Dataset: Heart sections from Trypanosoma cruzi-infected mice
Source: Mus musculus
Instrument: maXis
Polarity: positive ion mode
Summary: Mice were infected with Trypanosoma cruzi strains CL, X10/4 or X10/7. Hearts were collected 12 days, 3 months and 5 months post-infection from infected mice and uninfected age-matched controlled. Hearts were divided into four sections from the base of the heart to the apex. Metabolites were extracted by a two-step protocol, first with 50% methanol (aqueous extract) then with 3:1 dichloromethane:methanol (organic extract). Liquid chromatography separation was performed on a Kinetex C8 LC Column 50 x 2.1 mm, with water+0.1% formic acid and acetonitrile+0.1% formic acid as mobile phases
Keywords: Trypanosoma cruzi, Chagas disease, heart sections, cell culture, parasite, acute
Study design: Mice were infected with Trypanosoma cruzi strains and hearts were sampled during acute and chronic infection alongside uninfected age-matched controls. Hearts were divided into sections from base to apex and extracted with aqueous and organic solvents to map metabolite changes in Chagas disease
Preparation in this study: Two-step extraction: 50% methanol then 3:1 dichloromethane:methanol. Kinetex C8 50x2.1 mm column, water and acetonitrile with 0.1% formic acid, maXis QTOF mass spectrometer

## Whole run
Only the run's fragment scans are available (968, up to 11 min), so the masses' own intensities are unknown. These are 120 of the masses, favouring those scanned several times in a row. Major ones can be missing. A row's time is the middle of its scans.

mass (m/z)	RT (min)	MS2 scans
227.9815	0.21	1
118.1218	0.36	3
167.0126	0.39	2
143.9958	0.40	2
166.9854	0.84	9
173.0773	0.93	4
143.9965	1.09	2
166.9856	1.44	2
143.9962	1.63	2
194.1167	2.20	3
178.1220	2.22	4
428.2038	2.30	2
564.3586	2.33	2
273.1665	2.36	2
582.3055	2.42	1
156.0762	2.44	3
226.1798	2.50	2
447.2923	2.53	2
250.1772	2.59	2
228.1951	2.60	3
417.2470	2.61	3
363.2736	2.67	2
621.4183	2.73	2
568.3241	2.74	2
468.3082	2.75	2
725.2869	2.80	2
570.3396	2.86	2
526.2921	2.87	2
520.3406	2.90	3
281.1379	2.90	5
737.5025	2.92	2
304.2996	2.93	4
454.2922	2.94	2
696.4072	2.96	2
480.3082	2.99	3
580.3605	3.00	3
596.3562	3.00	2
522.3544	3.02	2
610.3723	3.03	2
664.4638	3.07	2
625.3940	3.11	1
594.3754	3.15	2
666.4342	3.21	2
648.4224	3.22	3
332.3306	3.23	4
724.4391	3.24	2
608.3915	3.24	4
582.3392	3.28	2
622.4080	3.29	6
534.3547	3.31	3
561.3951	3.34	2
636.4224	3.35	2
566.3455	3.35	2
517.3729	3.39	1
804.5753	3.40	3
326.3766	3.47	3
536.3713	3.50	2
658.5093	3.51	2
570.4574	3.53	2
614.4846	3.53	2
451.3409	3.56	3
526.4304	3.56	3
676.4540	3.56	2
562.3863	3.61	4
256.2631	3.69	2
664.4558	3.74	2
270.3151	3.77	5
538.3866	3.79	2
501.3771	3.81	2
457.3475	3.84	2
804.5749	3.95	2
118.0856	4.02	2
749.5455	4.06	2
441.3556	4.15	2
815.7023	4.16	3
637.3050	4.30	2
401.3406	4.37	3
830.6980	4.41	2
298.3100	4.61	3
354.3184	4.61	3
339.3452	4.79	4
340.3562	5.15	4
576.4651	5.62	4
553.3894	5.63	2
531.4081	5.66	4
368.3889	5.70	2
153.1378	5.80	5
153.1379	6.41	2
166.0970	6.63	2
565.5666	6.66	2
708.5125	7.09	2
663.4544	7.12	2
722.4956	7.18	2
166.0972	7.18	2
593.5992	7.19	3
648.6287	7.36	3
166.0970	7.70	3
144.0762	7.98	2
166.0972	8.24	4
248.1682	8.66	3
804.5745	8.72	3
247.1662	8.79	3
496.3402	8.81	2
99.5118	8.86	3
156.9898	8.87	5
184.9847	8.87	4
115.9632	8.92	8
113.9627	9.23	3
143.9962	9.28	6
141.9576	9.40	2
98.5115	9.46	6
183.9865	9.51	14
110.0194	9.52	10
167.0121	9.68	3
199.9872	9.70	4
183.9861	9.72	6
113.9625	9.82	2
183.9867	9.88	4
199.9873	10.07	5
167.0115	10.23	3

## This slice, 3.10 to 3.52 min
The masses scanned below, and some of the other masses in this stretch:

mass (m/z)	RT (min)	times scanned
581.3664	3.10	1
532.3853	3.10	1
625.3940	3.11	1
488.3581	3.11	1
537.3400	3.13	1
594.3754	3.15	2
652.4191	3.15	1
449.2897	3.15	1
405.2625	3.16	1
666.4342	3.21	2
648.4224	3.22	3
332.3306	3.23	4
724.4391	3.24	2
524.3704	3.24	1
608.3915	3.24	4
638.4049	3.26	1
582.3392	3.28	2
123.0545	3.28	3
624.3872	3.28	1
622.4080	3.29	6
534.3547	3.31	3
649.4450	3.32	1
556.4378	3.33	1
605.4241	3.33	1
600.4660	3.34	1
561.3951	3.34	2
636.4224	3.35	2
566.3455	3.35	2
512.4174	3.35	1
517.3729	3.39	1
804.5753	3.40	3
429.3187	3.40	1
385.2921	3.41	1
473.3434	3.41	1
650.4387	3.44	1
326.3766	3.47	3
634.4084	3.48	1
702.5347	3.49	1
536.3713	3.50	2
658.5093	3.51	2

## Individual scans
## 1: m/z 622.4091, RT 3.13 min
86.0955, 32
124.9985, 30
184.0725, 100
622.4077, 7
Ion C31H61NO9P+, likely [M]+ of C31H61NO9P; structure open. Estimated probability 0.96. Likely class: Glycerophospholipids.
Peak assignments: 622.4077 C31H61NO9P+ precursor; 184.0725 C5H15NO4P+; 124.9985 C2H6O4P+; 86.0955 C5H12N+

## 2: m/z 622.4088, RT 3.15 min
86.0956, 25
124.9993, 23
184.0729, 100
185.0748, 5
Ion C31H61NO9P+, likely [M]+ of C31H61NO9P; structure open. Estimated probability 0.96.
Peak assignments: 124.9993 C2H6O4P+; 86.0956 C5H12N+

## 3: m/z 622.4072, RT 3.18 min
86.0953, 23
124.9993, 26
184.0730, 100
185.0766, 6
Ion C31H61NO9P+, likely [M]+ of C31H61NO9P; structure open. Estimated probability 0.95. Likely class: Glycerophospholipids.
Peak assignments: 124.9993 C2H6O4P+; 86.0953 C5H12N+

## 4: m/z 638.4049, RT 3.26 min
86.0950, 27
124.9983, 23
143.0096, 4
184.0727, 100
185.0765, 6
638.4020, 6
Tentatively the lipid PC 23:1;O2 (C31H60NO10P, [M+H]+). Estimated probability 0.62.
Peak assignments: 638.4020 C31H61NO10P+ precursor; 184.0727 C5H15NO4P+; 143.0096 C2H8O5P+; 124.9983 C2H6O4P+; 86.0950 C5H12N+

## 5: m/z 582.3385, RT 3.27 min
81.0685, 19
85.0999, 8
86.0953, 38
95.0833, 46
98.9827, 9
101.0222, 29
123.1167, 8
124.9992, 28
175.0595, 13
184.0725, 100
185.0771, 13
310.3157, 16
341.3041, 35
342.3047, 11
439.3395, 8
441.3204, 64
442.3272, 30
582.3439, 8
Composition C27H53NO10P+; not identified further. Estimated probability 0.94. Likely class: Glycerophospholipids.
Peak assignments: 582.3439 C27H53NO10P+ precursor; 442.3272 C21H49NO6P+; 441.3204 C25H45O6+; 439.3395 C26H47O5+; 341.3041 C21H41O3+; 184.0725 C5H15NO4P+; 175.0595 C7H11O5+; 124.9992 C2H6O4P+; 123.1167 C9H15+; 101.0222 C4H5O3+; 98.9827 H4O4P+; 86.0953 C5H12N+; 85.0999 C6H13+; 81.0685 C6H9+

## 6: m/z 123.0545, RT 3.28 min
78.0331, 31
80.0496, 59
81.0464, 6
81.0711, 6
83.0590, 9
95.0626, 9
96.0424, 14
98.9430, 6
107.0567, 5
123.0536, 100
[M+H]+ of C6H6N2O, probably Nicotinamide, NC(=O)c1cccnc1. Estimated probability 0.86. Likely class: Pyridines and derivatives.
Candidates for C6H6N2O [M+H]+, with the chance of each: Nicotinamide, NC(=O)c1cccnc1, p=0.86; not listed, p=0.14
Peak assignments: 123.0536 C6H7N2O+ precursor; 96.0424 C5H6NO+; 80.0496 C5H6N+; 78.0331 C5H4N+

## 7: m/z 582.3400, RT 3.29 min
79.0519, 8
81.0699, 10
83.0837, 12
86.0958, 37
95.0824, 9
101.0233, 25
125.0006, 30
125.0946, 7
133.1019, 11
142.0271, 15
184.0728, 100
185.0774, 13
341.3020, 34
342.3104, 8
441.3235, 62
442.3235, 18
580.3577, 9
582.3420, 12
Composition C27H53NO10P+; not identified further. Estimated probability 0.94.
Peak assignments: 582.3420 C27H53NO10P+ precursor; 442.3235 C21H49NO6P+; 341.3020 C21H41O3+; 184.0728 C5H15NO4P+; 133.1019 C10H13+; 125.0946 C8H13O+; 125.0006 C2H6O4P+; 101.0233 C4H5O3+; 86.0958 C5H12N+; 83.0837 C6H11+; 81.0699 C6H9+

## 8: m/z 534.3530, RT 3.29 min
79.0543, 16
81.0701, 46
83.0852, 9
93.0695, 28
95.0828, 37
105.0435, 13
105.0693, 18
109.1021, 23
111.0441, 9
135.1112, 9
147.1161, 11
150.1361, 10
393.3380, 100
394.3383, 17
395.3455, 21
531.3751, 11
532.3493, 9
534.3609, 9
Fragments are those of a lysophosphatidylethanolamine. Mass fits LPE 22:2, C27H52NO7P, as [M+H]+. Double-bond position and branching are not determined.
Peak assignments: 393.3380 C25H45O3+; 147.1161 C11H15+; 111.0441 C6H7O2+; 109.1021 C8H13+; 105.0693 C8H9+; 93.0695 C7H9+; 83.0852 C6H11+; 81.0701 C6H9+; 79.0543 C6H7+

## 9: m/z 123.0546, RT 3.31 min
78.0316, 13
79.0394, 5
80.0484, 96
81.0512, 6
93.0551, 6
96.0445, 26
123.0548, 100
[M+H]+ of C6H6N2O; best candidate, uncertain: Nicotinamide, NC(=O)c1cccnc1. Estimated probability 0.65. Likely class: Pyridines and derivatives.
Candidates for C6H6N2O [M+H]+, with the chance of each: Nicotinamide, NC(=O)c1cccnc1, p=0.65; not listed, p=0.35
Peak assignments: 123.0548 C6H7N2O+ precursor; 96.0445 C5H6NO+; 80.0484 C5H6N+

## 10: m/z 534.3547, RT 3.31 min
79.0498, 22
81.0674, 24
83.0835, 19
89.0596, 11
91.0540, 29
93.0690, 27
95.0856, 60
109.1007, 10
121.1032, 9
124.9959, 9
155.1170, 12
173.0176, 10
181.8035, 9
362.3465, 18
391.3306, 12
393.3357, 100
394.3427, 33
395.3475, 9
Ion formula probably C27H53NO7P+. Estimated probability 0.75. Likely class: Glycerophospholipids.
Peak assignments: 394.3427 C21H49NO3P+; 393.3357 C25H45O3+; 391.3306 C22H48O3P+; 109.1007 C8H13+; 95.0856 C7H11+; 93.0690 C7H9+; 91.0540 C7H7+; 83.0835 C6H11+

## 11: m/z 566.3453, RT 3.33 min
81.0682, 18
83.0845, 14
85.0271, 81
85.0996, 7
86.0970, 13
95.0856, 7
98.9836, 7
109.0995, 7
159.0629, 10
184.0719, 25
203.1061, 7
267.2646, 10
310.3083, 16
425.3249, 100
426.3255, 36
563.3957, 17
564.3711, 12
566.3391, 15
Composition C27H53NO9P+; not identified further. Estimated probability 0.95. Likely class: Glycerophospholipids.
Peak assignments: 566.3391 C27H53NO9P+ precursor; 425.3249 C25H45O5+; 310.3083 C20H40NO+; 267.2646 C18H35O+; 203.1061 C13H15O2+; 184.0719 C5H15NO4P+; 159.0629 C7H11O4+; 109.0995 C8H13+; 98.9836 H4O4P+; 95.0856 C7H11+; 86.0970 C5H12N+; 85.0996 C6H13+; 85.0271 C4H5O2+; 83.0845 C6H11+; 81.0682 C6H9+

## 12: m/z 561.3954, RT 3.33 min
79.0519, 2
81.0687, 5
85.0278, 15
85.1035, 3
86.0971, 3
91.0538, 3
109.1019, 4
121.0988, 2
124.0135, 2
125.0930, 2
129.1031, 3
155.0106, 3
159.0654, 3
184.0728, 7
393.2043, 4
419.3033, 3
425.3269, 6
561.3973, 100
Low-mass fragments fit 129.1031 C6H13N2O+, 109.1019 C8H13+, 86.0971 C5H12N+. No confident formula. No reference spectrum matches.

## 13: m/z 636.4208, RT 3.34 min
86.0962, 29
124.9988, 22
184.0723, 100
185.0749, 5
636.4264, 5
Composition C32H63NO9P+; not identified further. Estimated probability 0.99. Likely class: Glycerophospholipids.
Peak assignments: 636.4264 C32H63NO9P+ precursor; 184.0723 C5H15NO4P+; 124.9988 C2H6O4P+; 86.0962 C5H12N+

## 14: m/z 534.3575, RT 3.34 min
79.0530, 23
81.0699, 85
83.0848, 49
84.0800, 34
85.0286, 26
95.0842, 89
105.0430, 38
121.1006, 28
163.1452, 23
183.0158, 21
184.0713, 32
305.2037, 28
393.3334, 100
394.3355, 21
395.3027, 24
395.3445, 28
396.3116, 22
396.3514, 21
Composition C27H53NO7P+; not identified further. Estimated probability 0.97. Likely class: Glycerophospholipids. A better scan would help confirm this.
Peak assignments: 396.3116 C23H42NO4+; 393.3334 C25H45O3+; 184.0713 C5H15NO4P+; 121.1006 C9H13+; 95.0842 C7H11+; 85.0286 C4H5O2+; 84.0800 C5H10N+; 83.0848 C6H11+; 81.0699 C6H9+; 79.0530 C6H7+

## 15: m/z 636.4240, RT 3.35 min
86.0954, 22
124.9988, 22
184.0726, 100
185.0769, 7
Composition C32H63NO9P+; not identified further. Estimated probability 0.99. Likely class: Glycerophospholipids.
Peak assignments: 184.0726 C5H15NO4P+; 124.9988 C2H6O4P+; 86.0954 C5H12N+

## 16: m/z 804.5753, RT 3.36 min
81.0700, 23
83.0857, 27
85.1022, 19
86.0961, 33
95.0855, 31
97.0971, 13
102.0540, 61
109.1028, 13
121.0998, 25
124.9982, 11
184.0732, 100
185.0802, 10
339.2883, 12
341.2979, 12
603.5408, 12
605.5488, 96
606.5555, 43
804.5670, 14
Ion formula probably C43H83NO10P+. Estimated probability 0.54.
Candidates for C43H82NO10P [M+H]+, with the chance of each: CCCCCCCCC=CCCCCCCCC(=O)OC(COC(=O)CCCCCCCCCCCCCCCCC)COP(=O)(O)OCCNCC(=O)O, p=0.15; not listed, p=0.85
Peak assignments: 804.5670 C43H83NO10P+ precursor; 605.5488 C39H73O4+; 339.2883 C21H39O3+; 185.0802 C9H13O4+; 124.9982 C2H6O4P+; 121.0998 C9H13+; 102.0540 C4H8NO2+; 95.0855 C7H11+; 86.0961 C5H12N+; 85.1022 C6H13+; 83.0857 C6H11+; 81.0700 C6H9+

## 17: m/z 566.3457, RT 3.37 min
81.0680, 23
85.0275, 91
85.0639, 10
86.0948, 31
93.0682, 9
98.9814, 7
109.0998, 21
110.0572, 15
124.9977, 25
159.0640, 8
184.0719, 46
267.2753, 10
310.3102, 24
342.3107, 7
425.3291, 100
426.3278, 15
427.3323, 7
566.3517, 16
Composition C27H53NO9P+; not identified further. Estimated probability 0.95. Likely class: Glycerophospholipids.
Peak assignments: 426.3278 C21H49NO5P+; 310.3102 C20H40NO+; 184.0719 C5H15NO4P+; 159.0640 C7H11O4+; 124.9977 C2H6O4P+; 109.0998 C8H13+; 93.0682 C7H9+; 86.0948 C5H12N+; 85.0639 C5H9O+; 85.0275 C4H5O2+; 81.0680 C6H9+

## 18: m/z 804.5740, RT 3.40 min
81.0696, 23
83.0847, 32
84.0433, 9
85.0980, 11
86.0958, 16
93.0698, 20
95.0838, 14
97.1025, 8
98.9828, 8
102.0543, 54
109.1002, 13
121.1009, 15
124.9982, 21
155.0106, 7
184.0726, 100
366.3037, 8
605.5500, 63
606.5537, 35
Ion formula probably C43H83NO10P+. Estimated probability 0.54.
Candidates for C43H82NO10P [M+H]+, with the chance of each: CCCCCCCCC=CCCCCCCCC(=O)OC(COC(=O)CCCCCCCCCCCCCCCCC)COP(=O)(O)OCCNCC(=O)O, p=0.15; not listed, p=0.85
Peak assignments: 605.5500 C39H73O4+; 184.0726 C5H15NO4P+; 124.9982 C2H6O4P+; 121.1009 C9H13+; 109.1002 C8H13+; 102.0543 C4H8NO2+; 98.9828 H4O4P+; 95.0838 C7H11+; 93.0698 C7H9+; 86.0958 C5H12N+; 84.0433 C4H6NO+; 83.0847 C6H11+; 81.0696 C6H9+

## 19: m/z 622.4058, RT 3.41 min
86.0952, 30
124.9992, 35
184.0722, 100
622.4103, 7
Ion C31H61NO9P+, likely [M]+ of C31H61NO9P; structure open. Estimated probability 0.94. Likely class: Glycerophospholipids.
Peak assignments: 622.4103 C31H61NO9P+ precursor; 184.0722 C5H15NO4P+; 124.9992 C2H6O4P+; 86.0952 C5H12N+

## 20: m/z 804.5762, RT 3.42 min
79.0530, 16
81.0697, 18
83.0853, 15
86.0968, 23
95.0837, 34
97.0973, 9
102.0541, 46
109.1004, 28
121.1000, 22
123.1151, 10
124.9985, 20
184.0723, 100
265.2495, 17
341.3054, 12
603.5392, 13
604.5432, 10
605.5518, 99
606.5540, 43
Ion C43H83NO10P+, likely [M+H]+ of C43H82NO10P; structure open. Estimated probability 0.92.
Peak assignments: 605.5518 C39H73O4+; 341.3054 C21H41O3+; 265.2495 C18H33O+; 184.0723 C5H15NO4P+; 124.9985 C2H6O4P+; 123.1151 C9H15+; 121.1000 C9H13+; 109.1004 C8H13+; 102.0541 C4H8NO2+; 95.0837 C7H11+; 86.0968 C5H12N+; 83.0853 C6H11+; 81.0697 C6H9+; 79.0530 C6H7+

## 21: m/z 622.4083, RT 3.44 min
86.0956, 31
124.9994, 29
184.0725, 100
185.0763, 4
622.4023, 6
Ion C31H61NO9P+, likely [M]+ of C31H61NO9P; structure open. Estimated probability 0.95. Likely class: Glycerophospholipids.
Peak assignments: 622.4023 C31H61NO9P+ precursor; 184.0725 C5H15NO4P+; 124.9994 C2H6O4P+; 86.0956 C5H12N+

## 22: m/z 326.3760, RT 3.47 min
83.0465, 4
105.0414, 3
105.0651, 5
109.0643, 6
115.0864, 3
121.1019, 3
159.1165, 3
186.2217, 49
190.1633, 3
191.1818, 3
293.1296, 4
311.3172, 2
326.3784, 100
Tentatively Didecyl-dimethylammonium, CCCCCCCCCC[N+](C)(C)CCCCCCCCCC or a related isomer (C22H48N, [M]+). Estimated probability 0.65.
Candidates for C22H48N [M]+, with the chance of each: Didecyl-dimethylammonium, CCCCCCCCCC[N+](C)(C)CCCCCCCCCC, p=0.43; not listed, p=0.57
Peak assignments: 326.3784 C22H48N+ precursor; 186.2217 C12H28N+

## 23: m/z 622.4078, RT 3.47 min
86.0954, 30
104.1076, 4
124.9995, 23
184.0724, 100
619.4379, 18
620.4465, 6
Ion C31H61NO9P+, likely [M]+ of C31H61NO9P; structure open. Estimated probability 0.93. Likely class: Glycerophospholipids.
Peak assignments: 184.0724 C5H15NO4P+; 124.9995 C2H6O4P+; 104.1076 C5H14NO+; 86.0954 C5H12N+

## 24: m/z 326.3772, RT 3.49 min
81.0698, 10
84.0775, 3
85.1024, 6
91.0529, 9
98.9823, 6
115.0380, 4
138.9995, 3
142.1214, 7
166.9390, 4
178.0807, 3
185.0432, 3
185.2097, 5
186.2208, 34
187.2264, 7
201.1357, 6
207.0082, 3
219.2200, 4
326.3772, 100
Ion formula probably C22H48N+.

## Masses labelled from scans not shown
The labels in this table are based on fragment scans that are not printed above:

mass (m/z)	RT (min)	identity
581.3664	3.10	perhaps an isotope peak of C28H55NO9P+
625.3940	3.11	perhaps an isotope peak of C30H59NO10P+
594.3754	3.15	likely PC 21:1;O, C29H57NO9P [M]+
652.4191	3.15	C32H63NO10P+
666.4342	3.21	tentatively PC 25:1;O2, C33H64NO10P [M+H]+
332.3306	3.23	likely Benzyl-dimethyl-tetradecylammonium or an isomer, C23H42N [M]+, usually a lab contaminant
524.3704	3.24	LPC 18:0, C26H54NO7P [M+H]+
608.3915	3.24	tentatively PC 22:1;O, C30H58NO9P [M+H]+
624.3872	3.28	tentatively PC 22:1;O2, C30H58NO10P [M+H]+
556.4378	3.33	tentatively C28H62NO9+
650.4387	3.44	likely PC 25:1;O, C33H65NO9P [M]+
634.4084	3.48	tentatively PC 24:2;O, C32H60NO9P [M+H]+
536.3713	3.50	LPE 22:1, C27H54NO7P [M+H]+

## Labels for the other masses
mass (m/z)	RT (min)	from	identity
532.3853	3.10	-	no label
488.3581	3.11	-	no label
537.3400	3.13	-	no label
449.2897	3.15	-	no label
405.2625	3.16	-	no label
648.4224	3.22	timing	probably [M+H-H2O]+ of the molecule that gives 666.4342 (tentatively PC 25:1;O2)
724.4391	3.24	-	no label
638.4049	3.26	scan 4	tentatively PC 23:1;O2, C31H60NO10P [M+H]+
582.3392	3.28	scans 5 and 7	C27H53NO10P+
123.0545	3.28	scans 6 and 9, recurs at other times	likely Nicotinamide, C6H6N2O [M+H]+ (perhaps background, or a peak's tail)
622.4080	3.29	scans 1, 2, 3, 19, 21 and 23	probably C31H61NO9P [M]+
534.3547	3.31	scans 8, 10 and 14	LPE 22:2, C27H52NO7P [M+H]+
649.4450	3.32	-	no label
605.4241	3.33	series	likely a PEG-type polymer or detergent, one of a series 44.026 Da apart in neutral mass
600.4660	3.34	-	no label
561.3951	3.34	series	likely a PEG-type polymer or detergent, one of a series 44.026 Da apart in neutral mass
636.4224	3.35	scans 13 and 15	C32H63NO9P+
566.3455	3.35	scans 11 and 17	C27H53NO9P+
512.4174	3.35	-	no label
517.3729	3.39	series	likely a PEG-type polymer or detergent, one of a series 44.026 Da apart in neutral mass
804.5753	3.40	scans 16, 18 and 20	probably C43H82NO10P [M+H]+
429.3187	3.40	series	likely a PEG-type polymer or detergent, one of a series 44.026 Da apart in neutral mass
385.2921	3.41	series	likely a PEG-type polymer or detergent, one of a series 44.026 Da apart in neutral mass
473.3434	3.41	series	likely a PEG-type polymer or detergent, one of a series 44.026 Da apart in neutral mass
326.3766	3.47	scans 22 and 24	tentatively Didecyl-dimethylammonium or an isomer, C22H48N [M]+, usually a lab contaminant
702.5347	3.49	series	likely a PEG-type polymer or detergent, one of a series 44.026 Da apart in neutral mass
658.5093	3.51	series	likely a PEG-type polymer or detergent, one of a series 44.026 Da apart in neutral mass

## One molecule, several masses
- At 3.21 min, 2 masses probably come from one molecule, tentatively PC 25:1;O2 (C33H64NO10P): 666.4342 [M+H]+ and 648.4224 [M+H-H2O]+.